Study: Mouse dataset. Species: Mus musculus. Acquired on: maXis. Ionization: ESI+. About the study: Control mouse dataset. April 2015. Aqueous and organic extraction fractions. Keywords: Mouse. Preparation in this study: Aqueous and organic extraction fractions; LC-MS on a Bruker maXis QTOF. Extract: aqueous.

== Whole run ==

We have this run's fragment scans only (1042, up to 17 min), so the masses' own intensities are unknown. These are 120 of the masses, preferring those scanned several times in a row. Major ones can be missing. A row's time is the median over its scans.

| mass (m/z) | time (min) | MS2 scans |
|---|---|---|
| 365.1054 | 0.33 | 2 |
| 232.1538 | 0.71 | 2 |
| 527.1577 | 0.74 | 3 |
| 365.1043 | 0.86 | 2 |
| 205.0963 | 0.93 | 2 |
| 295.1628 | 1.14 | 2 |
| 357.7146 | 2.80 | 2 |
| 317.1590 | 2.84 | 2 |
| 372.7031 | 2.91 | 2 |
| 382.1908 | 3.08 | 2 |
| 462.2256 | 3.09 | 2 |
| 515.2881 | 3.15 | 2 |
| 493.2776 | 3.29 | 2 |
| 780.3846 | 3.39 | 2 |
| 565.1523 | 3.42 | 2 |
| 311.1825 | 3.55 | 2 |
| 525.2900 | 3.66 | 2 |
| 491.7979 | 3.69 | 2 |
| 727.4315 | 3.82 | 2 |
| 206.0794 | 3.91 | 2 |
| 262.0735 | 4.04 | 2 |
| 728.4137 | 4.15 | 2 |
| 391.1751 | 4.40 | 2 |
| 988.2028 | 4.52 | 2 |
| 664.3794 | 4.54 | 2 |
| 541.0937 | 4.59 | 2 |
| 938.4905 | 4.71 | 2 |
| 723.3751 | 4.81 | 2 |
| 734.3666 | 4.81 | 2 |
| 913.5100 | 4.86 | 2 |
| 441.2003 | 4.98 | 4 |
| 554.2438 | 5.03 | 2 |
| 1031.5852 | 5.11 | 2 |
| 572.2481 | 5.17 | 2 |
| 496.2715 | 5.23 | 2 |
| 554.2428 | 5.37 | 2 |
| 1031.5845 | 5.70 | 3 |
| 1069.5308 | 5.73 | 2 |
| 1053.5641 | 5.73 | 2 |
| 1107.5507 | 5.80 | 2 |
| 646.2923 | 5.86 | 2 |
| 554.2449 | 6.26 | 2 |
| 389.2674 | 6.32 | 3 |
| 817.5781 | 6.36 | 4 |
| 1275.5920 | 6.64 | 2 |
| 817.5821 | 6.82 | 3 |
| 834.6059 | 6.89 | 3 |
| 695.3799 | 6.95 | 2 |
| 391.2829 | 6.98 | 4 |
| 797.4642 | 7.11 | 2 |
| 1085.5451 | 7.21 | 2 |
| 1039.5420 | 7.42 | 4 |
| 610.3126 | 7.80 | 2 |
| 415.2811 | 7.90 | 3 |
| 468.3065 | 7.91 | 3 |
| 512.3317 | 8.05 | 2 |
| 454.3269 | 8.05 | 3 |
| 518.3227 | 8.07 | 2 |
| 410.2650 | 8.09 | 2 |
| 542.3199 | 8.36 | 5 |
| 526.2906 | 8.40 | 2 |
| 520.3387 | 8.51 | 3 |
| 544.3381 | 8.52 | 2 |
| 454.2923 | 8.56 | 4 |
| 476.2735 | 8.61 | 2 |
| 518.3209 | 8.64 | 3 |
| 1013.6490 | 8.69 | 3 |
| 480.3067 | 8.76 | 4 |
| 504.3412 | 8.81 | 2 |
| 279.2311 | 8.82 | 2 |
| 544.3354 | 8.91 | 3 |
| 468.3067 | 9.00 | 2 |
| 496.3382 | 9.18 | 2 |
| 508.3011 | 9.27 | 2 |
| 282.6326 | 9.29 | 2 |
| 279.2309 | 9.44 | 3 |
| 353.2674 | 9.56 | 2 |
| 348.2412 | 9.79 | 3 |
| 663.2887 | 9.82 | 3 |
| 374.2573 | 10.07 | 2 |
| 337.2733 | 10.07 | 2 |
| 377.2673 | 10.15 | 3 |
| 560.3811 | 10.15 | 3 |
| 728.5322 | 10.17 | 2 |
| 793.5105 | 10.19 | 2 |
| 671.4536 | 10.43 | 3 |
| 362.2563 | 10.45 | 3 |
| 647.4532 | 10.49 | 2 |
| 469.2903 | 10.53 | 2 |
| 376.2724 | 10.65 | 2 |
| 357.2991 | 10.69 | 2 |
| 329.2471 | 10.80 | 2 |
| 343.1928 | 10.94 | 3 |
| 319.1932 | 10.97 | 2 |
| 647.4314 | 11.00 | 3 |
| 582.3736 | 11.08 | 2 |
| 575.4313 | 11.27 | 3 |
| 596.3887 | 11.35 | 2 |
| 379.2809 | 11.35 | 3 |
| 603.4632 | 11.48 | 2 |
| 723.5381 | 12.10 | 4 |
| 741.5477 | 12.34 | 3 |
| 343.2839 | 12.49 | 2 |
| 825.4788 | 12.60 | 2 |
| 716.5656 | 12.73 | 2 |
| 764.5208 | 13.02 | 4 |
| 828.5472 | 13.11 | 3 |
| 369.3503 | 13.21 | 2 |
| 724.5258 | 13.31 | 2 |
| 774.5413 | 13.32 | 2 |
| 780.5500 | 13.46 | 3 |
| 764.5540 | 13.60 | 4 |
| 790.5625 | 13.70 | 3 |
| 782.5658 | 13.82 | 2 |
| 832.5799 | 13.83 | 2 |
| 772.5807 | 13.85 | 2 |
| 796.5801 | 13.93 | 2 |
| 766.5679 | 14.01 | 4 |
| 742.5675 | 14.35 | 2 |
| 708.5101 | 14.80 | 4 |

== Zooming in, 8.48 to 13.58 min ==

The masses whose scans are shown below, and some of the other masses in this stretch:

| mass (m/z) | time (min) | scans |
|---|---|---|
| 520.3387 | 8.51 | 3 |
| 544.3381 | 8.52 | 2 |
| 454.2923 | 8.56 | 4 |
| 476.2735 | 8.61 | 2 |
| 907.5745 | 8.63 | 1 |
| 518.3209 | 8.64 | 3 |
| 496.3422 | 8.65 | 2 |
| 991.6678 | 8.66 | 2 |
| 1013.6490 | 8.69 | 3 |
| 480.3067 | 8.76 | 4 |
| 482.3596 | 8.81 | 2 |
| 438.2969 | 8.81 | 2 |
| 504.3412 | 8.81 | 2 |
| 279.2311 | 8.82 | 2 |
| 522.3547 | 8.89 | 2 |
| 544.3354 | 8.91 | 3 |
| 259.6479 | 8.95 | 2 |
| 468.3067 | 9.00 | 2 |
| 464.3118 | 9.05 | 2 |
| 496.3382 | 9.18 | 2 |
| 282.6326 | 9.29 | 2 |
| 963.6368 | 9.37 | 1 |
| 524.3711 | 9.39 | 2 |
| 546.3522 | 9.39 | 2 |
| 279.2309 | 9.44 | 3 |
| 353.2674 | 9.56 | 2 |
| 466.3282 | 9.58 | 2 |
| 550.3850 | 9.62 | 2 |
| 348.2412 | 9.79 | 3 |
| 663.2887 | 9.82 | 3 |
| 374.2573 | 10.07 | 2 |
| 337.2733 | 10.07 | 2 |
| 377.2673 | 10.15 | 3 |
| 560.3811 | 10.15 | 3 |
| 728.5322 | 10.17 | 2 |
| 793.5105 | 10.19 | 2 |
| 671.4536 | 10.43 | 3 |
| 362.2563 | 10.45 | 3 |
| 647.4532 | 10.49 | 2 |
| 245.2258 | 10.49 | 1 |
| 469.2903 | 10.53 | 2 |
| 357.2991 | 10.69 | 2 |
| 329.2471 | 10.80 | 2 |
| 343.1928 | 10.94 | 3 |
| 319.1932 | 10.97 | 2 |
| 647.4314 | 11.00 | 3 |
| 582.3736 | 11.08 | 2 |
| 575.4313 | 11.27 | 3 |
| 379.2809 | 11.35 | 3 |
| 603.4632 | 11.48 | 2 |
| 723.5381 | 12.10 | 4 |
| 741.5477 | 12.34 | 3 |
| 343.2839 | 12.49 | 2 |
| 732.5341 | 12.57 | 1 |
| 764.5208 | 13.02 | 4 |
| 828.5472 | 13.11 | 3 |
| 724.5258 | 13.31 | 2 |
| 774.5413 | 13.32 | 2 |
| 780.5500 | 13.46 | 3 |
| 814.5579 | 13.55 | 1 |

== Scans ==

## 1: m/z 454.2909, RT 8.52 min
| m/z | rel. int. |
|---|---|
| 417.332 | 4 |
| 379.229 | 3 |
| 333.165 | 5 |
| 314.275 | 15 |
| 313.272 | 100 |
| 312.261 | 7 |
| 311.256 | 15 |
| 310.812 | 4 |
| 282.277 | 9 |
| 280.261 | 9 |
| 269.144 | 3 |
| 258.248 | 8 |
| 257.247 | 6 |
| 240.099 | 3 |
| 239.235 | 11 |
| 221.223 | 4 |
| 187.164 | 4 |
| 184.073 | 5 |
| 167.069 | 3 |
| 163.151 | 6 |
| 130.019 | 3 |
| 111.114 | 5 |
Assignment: Ion formula C21H45NO7P+; adduct and structure open.
Assigned peaks: m/z 184.073 C5H15NO4P+; m/z 239.235 C16H31O+; m/z 257.247 C16H33O2+; m/z 280.261 C18H34NO+; m/z 282.277 C18H36NO+; m/z 311.256 C19H35O3+; m/z 313.272 C19H37O3+

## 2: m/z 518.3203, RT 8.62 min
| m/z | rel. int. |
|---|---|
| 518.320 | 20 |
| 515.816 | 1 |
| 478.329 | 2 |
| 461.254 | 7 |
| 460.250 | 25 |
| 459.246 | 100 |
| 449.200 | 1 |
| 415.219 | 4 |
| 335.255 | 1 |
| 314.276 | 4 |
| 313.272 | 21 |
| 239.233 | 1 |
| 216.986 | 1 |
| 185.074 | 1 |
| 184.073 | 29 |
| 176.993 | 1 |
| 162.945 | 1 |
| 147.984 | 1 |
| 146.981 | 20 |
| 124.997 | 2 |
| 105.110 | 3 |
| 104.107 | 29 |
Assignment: [M+Na]+ of LPC 16:0, C24H50NO7P.
Assigned peaks: m/z 104.107 C5H14NO+; m/z 146.981 C2H5NaO4P+; m/z 313.272 C19H37O3+; m/z 459.246 C21H41NaO7P+ (C3H9N lost); m/z 518.320 C24H50NNaO7P+ (precursor)

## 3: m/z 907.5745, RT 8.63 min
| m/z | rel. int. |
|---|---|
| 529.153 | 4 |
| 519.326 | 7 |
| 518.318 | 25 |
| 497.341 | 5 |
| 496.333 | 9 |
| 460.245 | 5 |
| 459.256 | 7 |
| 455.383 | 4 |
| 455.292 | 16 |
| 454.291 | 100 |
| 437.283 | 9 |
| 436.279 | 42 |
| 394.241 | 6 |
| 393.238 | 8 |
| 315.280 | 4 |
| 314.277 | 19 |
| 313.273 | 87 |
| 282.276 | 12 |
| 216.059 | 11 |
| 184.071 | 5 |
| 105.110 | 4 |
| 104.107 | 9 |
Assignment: Ion formula C42H89N2O14P2+; adduct and structure open. Class: Glycerophospholipids.
Assigned peaks: m/z 104.107 C5H14NO+; m/z 313.273 C19H37O3+; m/z 436.279 C21H43NO6P+; m/z 529.153 C15H35N2O14P2+

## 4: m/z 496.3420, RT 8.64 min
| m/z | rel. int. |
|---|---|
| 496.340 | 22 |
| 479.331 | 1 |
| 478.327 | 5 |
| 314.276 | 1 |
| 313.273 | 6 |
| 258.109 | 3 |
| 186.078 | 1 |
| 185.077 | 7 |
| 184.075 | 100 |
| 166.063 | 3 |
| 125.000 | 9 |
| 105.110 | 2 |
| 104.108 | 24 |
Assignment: Elutes with scan 2, and together they fit one molecule, C24H50NO7P, as [M+Na]+ there and [M+H]+ here. LPC 16:0, C24H50NO7P, [M+H]+ (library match).
Assigned peaks: m/z 104.108 C5H14NO+; m/z 125.000 C2H6O4P+; m/z 166.063 C5H13NO3P+; m/z 184.075 C12H10NO+; m/z 258.109 C8H21NO6P+; m/z 313.273 C19H37O3+; m/z 478.327 C24H49NO6P+ (H2O lost); m/z 496.340 C24H51NO7P+ (precursor)

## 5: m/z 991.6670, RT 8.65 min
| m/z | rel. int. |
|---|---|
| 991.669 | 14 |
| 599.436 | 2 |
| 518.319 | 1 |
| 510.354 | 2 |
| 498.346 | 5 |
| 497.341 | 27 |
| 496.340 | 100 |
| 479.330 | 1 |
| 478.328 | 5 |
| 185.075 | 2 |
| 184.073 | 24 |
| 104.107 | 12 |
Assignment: Elutes with scan 2, and the two masses fit one molecule, C24H50NO7P, as [M+Na]+ there and [2M+H]+ here. The ion is then C48H101N2O14P2+.
Assigned peaks: m/z 104.107 C5H14NO+; m/z 184.073 C5H15NO4P+; m/z 991.669 C48H101N2O14P2+ (precursor)

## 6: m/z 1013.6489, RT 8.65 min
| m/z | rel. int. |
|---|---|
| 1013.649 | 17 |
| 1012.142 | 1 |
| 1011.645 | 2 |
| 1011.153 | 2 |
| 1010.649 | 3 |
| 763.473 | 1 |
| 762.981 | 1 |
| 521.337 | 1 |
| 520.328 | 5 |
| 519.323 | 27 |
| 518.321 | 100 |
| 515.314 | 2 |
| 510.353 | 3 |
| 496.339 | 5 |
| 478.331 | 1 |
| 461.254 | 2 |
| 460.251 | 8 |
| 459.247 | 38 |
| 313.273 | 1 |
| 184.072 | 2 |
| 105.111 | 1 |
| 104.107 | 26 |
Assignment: Comes out with scan 2, and together they fit one molecule, C24H50NO7P, as [M+Na]+ there and [2M+Na]+ here. The ion is then C48H100N2NaO14P2+.
Assigned peaks: m/z 104.107 C5H14NO+

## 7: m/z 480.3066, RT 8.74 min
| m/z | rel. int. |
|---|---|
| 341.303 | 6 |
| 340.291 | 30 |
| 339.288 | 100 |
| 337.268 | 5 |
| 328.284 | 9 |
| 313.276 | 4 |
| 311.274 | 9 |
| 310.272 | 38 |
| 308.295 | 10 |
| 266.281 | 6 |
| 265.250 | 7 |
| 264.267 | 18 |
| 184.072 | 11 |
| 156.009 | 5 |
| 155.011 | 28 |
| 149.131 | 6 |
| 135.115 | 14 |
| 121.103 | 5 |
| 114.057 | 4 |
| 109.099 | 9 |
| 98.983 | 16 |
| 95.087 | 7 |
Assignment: Ion formula C23H47NO7P+; adduct and structure open. Class: Glycerophospholipids.
Assigned peaks: m/z 98.983 H4O4P+; m/z 135.115 C10H15+; m/z 149.131 C11H17+; m/z 184.072 C5H15NO4P+; m/z 264.267 C18H34N+; m/z 265.250 C18H33O+; m/z 308.295 C20H38NO+; m/z 310.272 C19H36NO2+; m/z 328.284 C19H38NO3+; m/z 339.288 C21H39O3+; m/z 341.303 C21H41O3+

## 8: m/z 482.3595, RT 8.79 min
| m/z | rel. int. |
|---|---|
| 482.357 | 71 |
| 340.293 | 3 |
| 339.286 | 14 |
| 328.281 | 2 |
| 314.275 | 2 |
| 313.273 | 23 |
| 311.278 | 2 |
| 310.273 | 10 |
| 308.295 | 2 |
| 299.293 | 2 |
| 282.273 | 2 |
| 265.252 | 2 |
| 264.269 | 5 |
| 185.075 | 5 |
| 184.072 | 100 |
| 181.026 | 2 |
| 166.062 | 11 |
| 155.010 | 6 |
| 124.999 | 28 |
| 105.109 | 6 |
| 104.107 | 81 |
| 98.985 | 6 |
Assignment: Tentative: LPC O-16:0 (C24H52NO6P, [M+H]+). Branching and the place of the chain on the backbone are not determined.
Assigned peaks: m/z 98.985 H4O4P+; m/z 104.107 C5H14NO+; m/z 124.999 C2H6O4P+; m/z 166.062 C5H13NO3P+; m/z 184.072 C5H15NO4P+; m/z 482.357 C24H53NO6P+ (precursor)

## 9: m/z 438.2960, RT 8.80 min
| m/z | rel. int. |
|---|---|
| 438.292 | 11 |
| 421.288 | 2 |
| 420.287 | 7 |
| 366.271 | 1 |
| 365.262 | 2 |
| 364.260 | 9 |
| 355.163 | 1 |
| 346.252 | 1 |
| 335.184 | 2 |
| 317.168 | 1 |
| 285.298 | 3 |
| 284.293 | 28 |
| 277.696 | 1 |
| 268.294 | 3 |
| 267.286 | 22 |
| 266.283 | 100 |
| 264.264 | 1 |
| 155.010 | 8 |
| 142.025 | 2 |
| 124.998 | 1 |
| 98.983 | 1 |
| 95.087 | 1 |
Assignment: Level 3: C21H44NO6P | [M+H]+ | LPE O-16:1 or isomer. The chain is known only by its carbons and double bonds. Class: ether lysophosphatidylethanolamine.
Assigned peaks: m/z 98.983 H4O4P+; m/z 155.010 C3H8O5P+; m/z 266.283 C18H36N+; m/z 284.293 C18H38NO+; m/z 364.260 C18H39NO4P+ (C3H6O2 lost); m/z 420.287 C21H43NO5P+ (H2O lost); m/z 438.292 C21H45NO6P+ (precursor)

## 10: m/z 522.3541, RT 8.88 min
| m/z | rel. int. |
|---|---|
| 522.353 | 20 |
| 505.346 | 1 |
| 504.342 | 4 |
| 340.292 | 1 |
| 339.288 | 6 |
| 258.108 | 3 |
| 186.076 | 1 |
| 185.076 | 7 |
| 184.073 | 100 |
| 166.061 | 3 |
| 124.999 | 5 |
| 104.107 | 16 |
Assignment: lysophosphatidylcholine; LPC 18:1; C26H52NO7P; [M+H]+.
Assigned peaks: m/z 104.107 C5H14NO+; m/z 124.999 C2H6O4P+; m/z 184.073 C5H15NO4P+; m/z 339.288 C21H39O3+; m/z 522.353 C26H53NO7P+ (precursor)

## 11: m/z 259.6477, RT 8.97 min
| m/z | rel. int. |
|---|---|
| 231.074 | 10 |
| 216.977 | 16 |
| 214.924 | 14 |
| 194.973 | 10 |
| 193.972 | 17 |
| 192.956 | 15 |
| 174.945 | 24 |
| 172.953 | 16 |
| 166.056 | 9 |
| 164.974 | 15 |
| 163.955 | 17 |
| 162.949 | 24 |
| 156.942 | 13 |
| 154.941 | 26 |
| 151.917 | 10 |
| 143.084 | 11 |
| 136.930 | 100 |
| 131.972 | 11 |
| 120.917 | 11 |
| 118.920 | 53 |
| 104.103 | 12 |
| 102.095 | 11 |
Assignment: Likely inorganic or metal-containing ion. A better scan would help confirm this.

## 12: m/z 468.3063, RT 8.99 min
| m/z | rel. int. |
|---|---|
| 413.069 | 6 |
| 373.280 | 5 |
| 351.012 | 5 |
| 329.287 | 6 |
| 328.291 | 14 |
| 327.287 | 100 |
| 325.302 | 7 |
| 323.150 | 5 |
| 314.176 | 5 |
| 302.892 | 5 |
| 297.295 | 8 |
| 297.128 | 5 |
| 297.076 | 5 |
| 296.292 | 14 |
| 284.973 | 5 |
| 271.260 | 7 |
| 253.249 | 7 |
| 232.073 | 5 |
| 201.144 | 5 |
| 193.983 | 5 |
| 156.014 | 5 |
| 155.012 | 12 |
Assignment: Fragments are those of a lysophosphatidylethanolamine. Mass fits LPE 17:0, C22H46NO7P, as [M+H]+.
Assigned peaks: m/z 296.292 C19H38NO+; m/z 327.287 C20H39O3+

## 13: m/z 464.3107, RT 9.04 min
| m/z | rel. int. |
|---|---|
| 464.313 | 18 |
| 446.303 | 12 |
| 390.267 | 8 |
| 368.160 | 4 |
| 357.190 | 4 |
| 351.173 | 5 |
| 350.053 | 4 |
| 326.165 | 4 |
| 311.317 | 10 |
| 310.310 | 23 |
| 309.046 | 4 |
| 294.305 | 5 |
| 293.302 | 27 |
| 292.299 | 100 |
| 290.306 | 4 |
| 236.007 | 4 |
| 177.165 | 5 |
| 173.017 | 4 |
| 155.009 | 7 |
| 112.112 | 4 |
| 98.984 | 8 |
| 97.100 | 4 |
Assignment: Ion C23H47NO6P+, likely [M+H]+ of C23H46NO6P; structure open. Class: Glycerophospholipids.
Ranked candidates for C23H46NO6P [M+H]+: 14% CCCCCC=CCC=CCCCCCCCCNCCOP(=O)(O)OCC(O)CO (in silico); 86% not listed
Assigned peaks: m/z 98.984 H4O4P+; m/z 155.009 C3H8O5P+; m/z 292.299 C20H38N+; m/z 310.310 C20H40NO+; m/z 446.303 C23H45NO5P+ (H2O lost); m/z 464.313 C23H47NO6P+ (precursor)

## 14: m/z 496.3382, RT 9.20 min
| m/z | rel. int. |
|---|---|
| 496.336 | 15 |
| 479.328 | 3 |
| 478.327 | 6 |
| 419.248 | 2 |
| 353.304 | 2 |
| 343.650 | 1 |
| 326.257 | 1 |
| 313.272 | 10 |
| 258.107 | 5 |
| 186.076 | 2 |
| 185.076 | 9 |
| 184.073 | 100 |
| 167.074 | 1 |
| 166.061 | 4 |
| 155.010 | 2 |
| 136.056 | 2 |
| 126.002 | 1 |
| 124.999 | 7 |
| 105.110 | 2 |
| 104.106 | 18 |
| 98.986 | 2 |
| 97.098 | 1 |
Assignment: Lipid: LPC 16:0 (C24H50NO7P, [M+H]+). Branching and the place of the chain on the backbone are not determined.
Assigned peaks: m/z 104.106 C5H14NO+; m/z 124.999 C2H6O4P+; m/z 166.061 C5H13NO3P+; m/z 184.073 C5H15NO4P+; m/z 313.272 C19H37O3+; m/z 478.327 C24H49NO6P+ (H2O lost); m/z 496.336 C24H51NO7P+ (precursor)

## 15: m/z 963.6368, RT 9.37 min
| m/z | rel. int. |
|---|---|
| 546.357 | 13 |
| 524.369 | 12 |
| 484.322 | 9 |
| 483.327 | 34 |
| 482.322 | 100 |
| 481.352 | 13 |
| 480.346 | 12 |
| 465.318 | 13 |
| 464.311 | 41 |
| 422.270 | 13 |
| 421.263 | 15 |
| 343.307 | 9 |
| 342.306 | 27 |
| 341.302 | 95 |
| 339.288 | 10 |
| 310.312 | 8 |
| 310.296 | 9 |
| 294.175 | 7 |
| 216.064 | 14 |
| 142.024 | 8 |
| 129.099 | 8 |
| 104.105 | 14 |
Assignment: Ion formula C46H97N2O14P2+; adduct and structure open.
Assigned peaks: m/z 339.288 C21H39O3+; m/z 341.302 C21H41O3+; m/z 464.311 C23H47NO6P+

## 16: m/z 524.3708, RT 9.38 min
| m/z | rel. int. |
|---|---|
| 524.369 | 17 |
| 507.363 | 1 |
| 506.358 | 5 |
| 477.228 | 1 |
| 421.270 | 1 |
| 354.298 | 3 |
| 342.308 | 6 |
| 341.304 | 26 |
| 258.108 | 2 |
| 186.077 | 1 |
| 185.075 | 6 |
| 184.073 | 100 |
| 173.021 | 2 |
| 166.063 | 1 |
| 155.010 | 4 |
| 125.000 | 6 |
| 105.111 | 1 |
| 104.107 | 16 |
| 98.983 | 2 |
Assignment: LPC 18:0, C26H54NO7P, [M+H]+; lysophosphatidylcholine by its class-specific fragments.
Assigned peaks: m/z 104.107 C5H14NO+; m/z 125.000 C2H6O4P+; m/z 184.073 C5H15NO4P+; m/z 341.304 C21H41O3+; m/z 506.358 C26H53NO6P+ (H2O lost); m/z 524.369 C26H55NO7P+ (precursor)

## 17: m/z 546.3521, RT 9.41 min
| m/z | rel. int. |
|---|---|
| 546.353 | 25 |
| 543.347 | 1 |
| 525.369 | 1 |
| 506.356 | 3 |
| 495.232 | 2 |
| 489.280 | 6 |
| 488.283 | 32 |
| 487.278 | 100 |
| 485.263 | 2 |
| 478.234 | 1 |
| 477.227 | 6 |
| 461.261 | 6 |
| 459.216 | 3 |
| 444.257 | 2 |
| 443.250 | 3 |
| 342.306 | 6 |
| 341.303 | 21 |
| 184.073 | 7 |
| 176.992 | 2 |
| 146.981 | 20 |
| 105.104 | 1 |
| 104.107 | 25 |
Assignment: Comes out with scan 16, and the two masses fit one molecule, C26H54NO7P, as [M+H]+ there and [M+Na]+ here. [M+Na]+ of C26H54NO7P. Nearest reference: LPC 18:0; the fit is partial.
Assigned peaks: m/z 104.107 C5H14NO+; m/z 146.981 C2H5NaO4P+; m/z 176.992 C3H7NaO5P+; m/z 341.303 C21H41O3+; m/z 443.250 C21H41NaO6P+; m/z 487.278 C23H45NaO7P+ (C3H9N lost); m/z 546.353 C26H54NNaO7P+ (precursor)

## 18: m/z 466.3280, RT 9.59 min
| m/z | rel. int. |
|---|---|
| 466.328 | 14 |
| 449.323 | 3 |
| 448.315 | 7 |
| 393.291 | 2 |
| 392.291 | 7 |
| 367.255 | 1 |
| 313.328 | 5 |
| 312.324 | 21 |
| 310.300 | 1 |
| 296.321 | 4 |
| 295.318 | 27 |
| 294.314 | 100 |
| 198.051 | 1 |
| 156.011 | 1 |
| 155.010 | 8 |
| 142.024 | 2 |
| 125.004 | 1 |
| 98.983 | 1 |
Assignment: Ion C23H49NO6P+, likely [M+H]+ of C23H48NO6P; structure open. Class: Glycerophospholipids.
Ranked candidates for C23H48NO6P [M+H]+: 9% CCCCCCCCC=CCCCCCCCCNCCOP(=O)(O)OCC(O)CO (in silico); 91% not listed
Assigned peaks: m/z 155.010 C3H8O5P+; m/z 294.314 C20H40N+; m/z 312.324 C20H42NO+; m/z 392.291 C20H43NO4P+ (C3H6O2 lost); m/z 448.315 C23H47NO5P+ (H2O lost); m/z 466.328 C23H49NO6P+ (precursor)

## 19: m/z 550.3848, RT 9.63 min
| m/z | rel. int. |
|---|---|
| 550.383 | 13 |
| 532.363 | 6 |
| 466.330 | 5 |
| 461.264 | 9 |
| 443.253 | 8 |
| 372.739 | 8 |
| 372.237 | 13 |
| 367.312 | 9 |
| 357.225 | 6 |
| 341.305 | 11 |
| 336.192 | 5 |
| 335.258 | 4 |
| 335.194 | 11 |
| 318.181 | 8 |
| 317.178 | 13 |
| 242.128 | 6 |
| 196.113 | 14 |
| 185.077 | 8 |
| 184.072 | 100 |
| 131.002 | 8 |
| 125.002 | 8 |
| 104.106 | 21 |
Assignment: Level 3: LPC 20:1 | C28H56NO7P | [M+H]+.
Assigned peaks: m/z 104.106 C5H14NO+; m/z 184.072 C5H15NO4P+; m/z 196.113 C14H14N+; m/z 318.181 C15H29NO4P+; m/z 336.192 C15H31NO5P+; m/z 341.305 C21H41O3+; m/z 466.330 C23H49NO6P+ (C5H8O lost); m/z 550.383 C28H57NO7P+ (precursor)

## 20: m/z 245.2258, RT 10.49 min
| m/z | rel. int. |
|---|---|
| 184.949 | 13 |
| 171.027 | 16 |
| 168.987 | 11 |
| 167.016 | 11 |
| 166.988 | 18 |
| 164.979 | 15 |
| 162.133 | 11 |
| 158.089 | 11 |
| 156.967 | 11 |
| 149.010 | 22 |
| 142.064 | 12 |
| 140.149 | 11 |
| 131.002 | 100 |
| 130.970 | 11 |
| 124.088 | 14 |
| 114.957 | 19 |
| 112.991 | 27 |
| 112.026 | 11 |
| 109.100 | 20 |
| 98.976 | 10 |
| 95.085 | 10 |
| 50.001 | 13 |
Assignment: Small ions: 95.085 C7H11+. Formula: undetermined. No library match.

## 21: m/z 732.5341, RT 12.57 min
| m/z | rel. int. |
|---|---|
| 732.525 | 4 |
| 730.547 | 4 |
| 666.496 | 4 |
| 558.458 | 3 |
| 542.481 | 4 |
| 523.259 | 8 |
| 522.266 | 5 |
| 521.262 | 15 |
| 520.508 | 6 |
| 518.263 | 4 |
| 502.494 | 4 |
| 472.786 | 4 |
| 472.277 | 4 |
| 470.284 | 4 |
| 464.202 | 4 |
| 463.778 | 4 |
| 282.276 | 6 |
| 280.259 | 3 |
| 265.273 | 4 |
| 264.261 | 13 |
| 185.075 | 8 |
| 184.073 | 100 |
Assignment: Tentative composition C39H76N2O8P+.

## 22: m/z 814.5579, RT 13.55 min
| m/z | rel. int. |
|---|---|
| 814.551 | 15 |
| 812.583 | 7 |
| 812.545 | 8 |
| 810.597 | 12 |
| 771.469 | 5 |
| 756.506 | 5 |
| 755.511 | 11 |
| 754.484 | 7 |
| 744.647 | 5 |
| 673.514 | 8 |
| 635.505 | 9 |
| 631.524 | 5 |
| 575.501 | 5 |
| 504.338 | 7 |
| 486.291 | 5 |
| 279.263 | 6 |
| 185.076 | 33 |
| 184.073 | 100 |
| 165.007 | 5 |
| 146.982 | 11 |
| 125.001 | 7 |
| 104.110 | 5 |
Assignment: Likely the lipid PC 36:4;O2 (C44H80NO10P, [M+H]+).
Assigned peaks: m/z 184.073 C5H15NO4P+; m/z 575.501 C37H67O4+; m/z 631.524 C40H71O5+; m/z 673.514 C38H74O7P+; m/z 755.511 C41H74NO9P+•; m/z 814.551 C44H81NO10P+ (precursor)

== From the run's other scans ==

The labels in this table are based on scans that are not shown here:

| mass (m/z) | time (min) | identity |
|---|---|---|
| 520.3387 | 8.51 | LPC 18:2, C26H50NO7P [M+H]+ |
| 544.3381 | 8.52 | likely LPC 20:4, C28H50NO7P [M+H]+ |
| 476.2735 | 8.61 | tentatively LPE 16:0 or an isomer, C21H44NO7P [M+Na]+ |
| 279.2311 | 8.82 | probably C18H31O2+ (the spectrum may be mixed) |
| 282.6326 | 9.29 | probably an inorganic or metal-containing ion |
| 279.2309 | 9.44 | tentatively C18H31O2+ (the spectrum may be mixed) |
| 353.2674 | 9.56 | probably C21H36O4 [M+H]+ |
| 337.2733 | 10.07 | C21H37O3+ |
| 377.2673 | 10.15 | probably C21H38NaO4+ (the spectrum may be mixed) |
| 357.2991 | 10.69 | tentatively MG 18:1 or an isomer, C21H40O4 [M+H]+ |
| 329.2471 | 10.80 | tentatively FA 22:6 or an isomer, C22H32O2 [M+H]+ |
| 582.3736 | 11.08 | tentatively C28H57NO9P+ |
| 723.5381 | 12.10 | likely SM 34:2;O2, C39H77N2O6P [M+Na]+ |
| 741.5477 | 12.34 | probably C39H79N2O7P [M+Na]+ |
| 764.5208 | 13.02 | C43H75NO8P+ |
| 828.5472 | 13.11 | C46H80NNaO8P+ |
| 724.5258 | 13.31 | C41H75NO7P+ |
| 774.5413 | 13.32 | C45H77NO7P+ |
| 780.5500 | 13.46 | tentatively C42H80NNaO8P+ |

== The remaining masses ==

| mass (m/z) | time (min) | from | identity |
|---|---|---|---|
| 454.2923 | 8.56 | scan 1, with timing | probably [M+H]+ of the molecule that gives 476.2735 (tentatively LPE 16:0 or an isomer) |
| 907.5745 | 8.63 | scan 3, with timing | probably [2M+H]+ of the molecule that gives 476.2735 (tentatively LPE 16:0 or an isomer) |
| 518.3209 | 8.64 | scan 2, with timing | probably [M+Na]+ of the molecule that gives 496.3422 (putatively LPC 16:0) |
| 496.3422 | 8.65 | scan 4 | putatively LPC 16:0, C24H50NO7P [M+H]+ |
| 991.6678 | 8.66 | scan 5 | C48H101N2O14P2+ |
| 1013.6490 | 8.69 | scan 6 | C48H100N2NaO14P2+ |
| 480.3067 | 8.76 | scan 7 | C23H47NO7P+ |
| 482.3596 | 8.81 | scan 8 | tentatively LPC O-16:0 or an isomer, C24H52NO6P [M+H]+ |
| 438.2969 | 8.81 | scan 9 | tentatively LPE O-16:1 or an isomer, C21H44NO6P [M+H]+ |
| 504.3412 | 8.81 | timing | probably [M+Na]+ of the molecule that gives 482.3596 (tentatively LPC O-16:0 or an isomer) |
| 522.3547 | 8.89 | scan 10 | LPC 18:1, C26H52NO7P [M+H]+ |
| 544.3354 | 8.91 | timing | probably [M+Na]+ of the molecule that gives 522.3547 (LPC 18:1) |
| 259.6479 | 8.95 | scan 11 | probably an inorganic or metal-containing ion |
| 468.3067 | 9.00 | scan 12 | LPE 17:0, C22H46NO7P [M+H]+ |
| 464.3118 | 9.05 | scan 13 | probably C23H46NO6P [M+H]+ |
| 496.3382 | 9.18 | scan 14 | LPC 16:0, C24H50NO7P [M+H]+ |
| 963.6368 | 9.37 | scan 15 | C46H97N2O14P2+ |
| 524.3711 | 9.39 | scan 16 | LPC 18:0, C26H54NO7P [M+H]+ |
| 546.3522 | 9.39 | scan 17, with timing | probably [M+Na]+ of the molecule that gives 524.3711 (LPC 18:0) |
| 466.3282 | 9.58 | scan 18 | probably C23H48NO6P [M+H]+ |
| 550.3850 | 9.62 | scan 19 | LPC 20:1, C28H56NO7P [M+H]+ |
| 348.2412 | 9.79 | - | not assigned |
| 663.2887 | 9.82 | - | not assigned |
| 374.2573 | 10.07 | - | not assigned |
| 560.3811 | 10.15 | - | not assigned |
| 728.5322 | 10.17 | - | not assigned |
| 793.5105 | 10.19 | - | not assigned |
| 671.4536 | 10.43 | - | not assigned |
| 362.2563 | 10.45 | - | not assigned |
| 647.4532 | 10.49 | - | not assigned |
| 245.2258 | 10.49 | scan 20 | not assigned |
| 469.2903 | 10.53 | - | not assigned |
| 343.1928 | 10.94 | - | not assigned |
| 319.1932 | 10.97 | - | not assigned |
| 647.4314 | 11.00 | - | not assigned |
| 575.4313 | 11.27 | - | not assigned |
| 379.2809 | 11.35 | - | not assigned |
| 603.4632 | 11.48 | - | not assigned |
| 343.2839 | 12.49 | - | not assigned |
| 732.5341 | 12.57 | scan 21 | perhaps an isotope peak of C39H76N2O8P+ |
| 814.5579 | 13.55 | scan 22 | likely PC 36:4;O2, C44H80NO10P [M+H]+ |

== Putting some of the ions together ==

- At 8.61 min, 3 masses probably come from one molecule, tentatively LPE 16:0 or an isomer (C21H44NO7P): 476.2735 [M+Na]+, 454.2923 [M+H]+ and 907.5745 [2M+H]+.
- At 8.65 min, 2 masses probably come from one molecule, putatively LPC 16:0 (C24H50NO7P): 496.3422 [M+H]+ and 518.3209 [M+Na]+.
- At 8.81 min, 2 masses probably come from one molecule, tentatively LPC O-16:0 or an isomer (C24H52NO6P): 482.3596 [M+H]+ and 504.3412 [M+Na]+.
- At 8.89 min, 2 masses probably come from one molecule, LPC 18:1 (C26H52NO7P): 522.3547 [M+H]+ and 544.3354 [M+Na]+.
- At 9.39 min, 2 masses probably come from one molecule, LPC 18:0 (C26H54NO7P): 524.3711 [M+H]+ and 546.3522 [M+Na]+.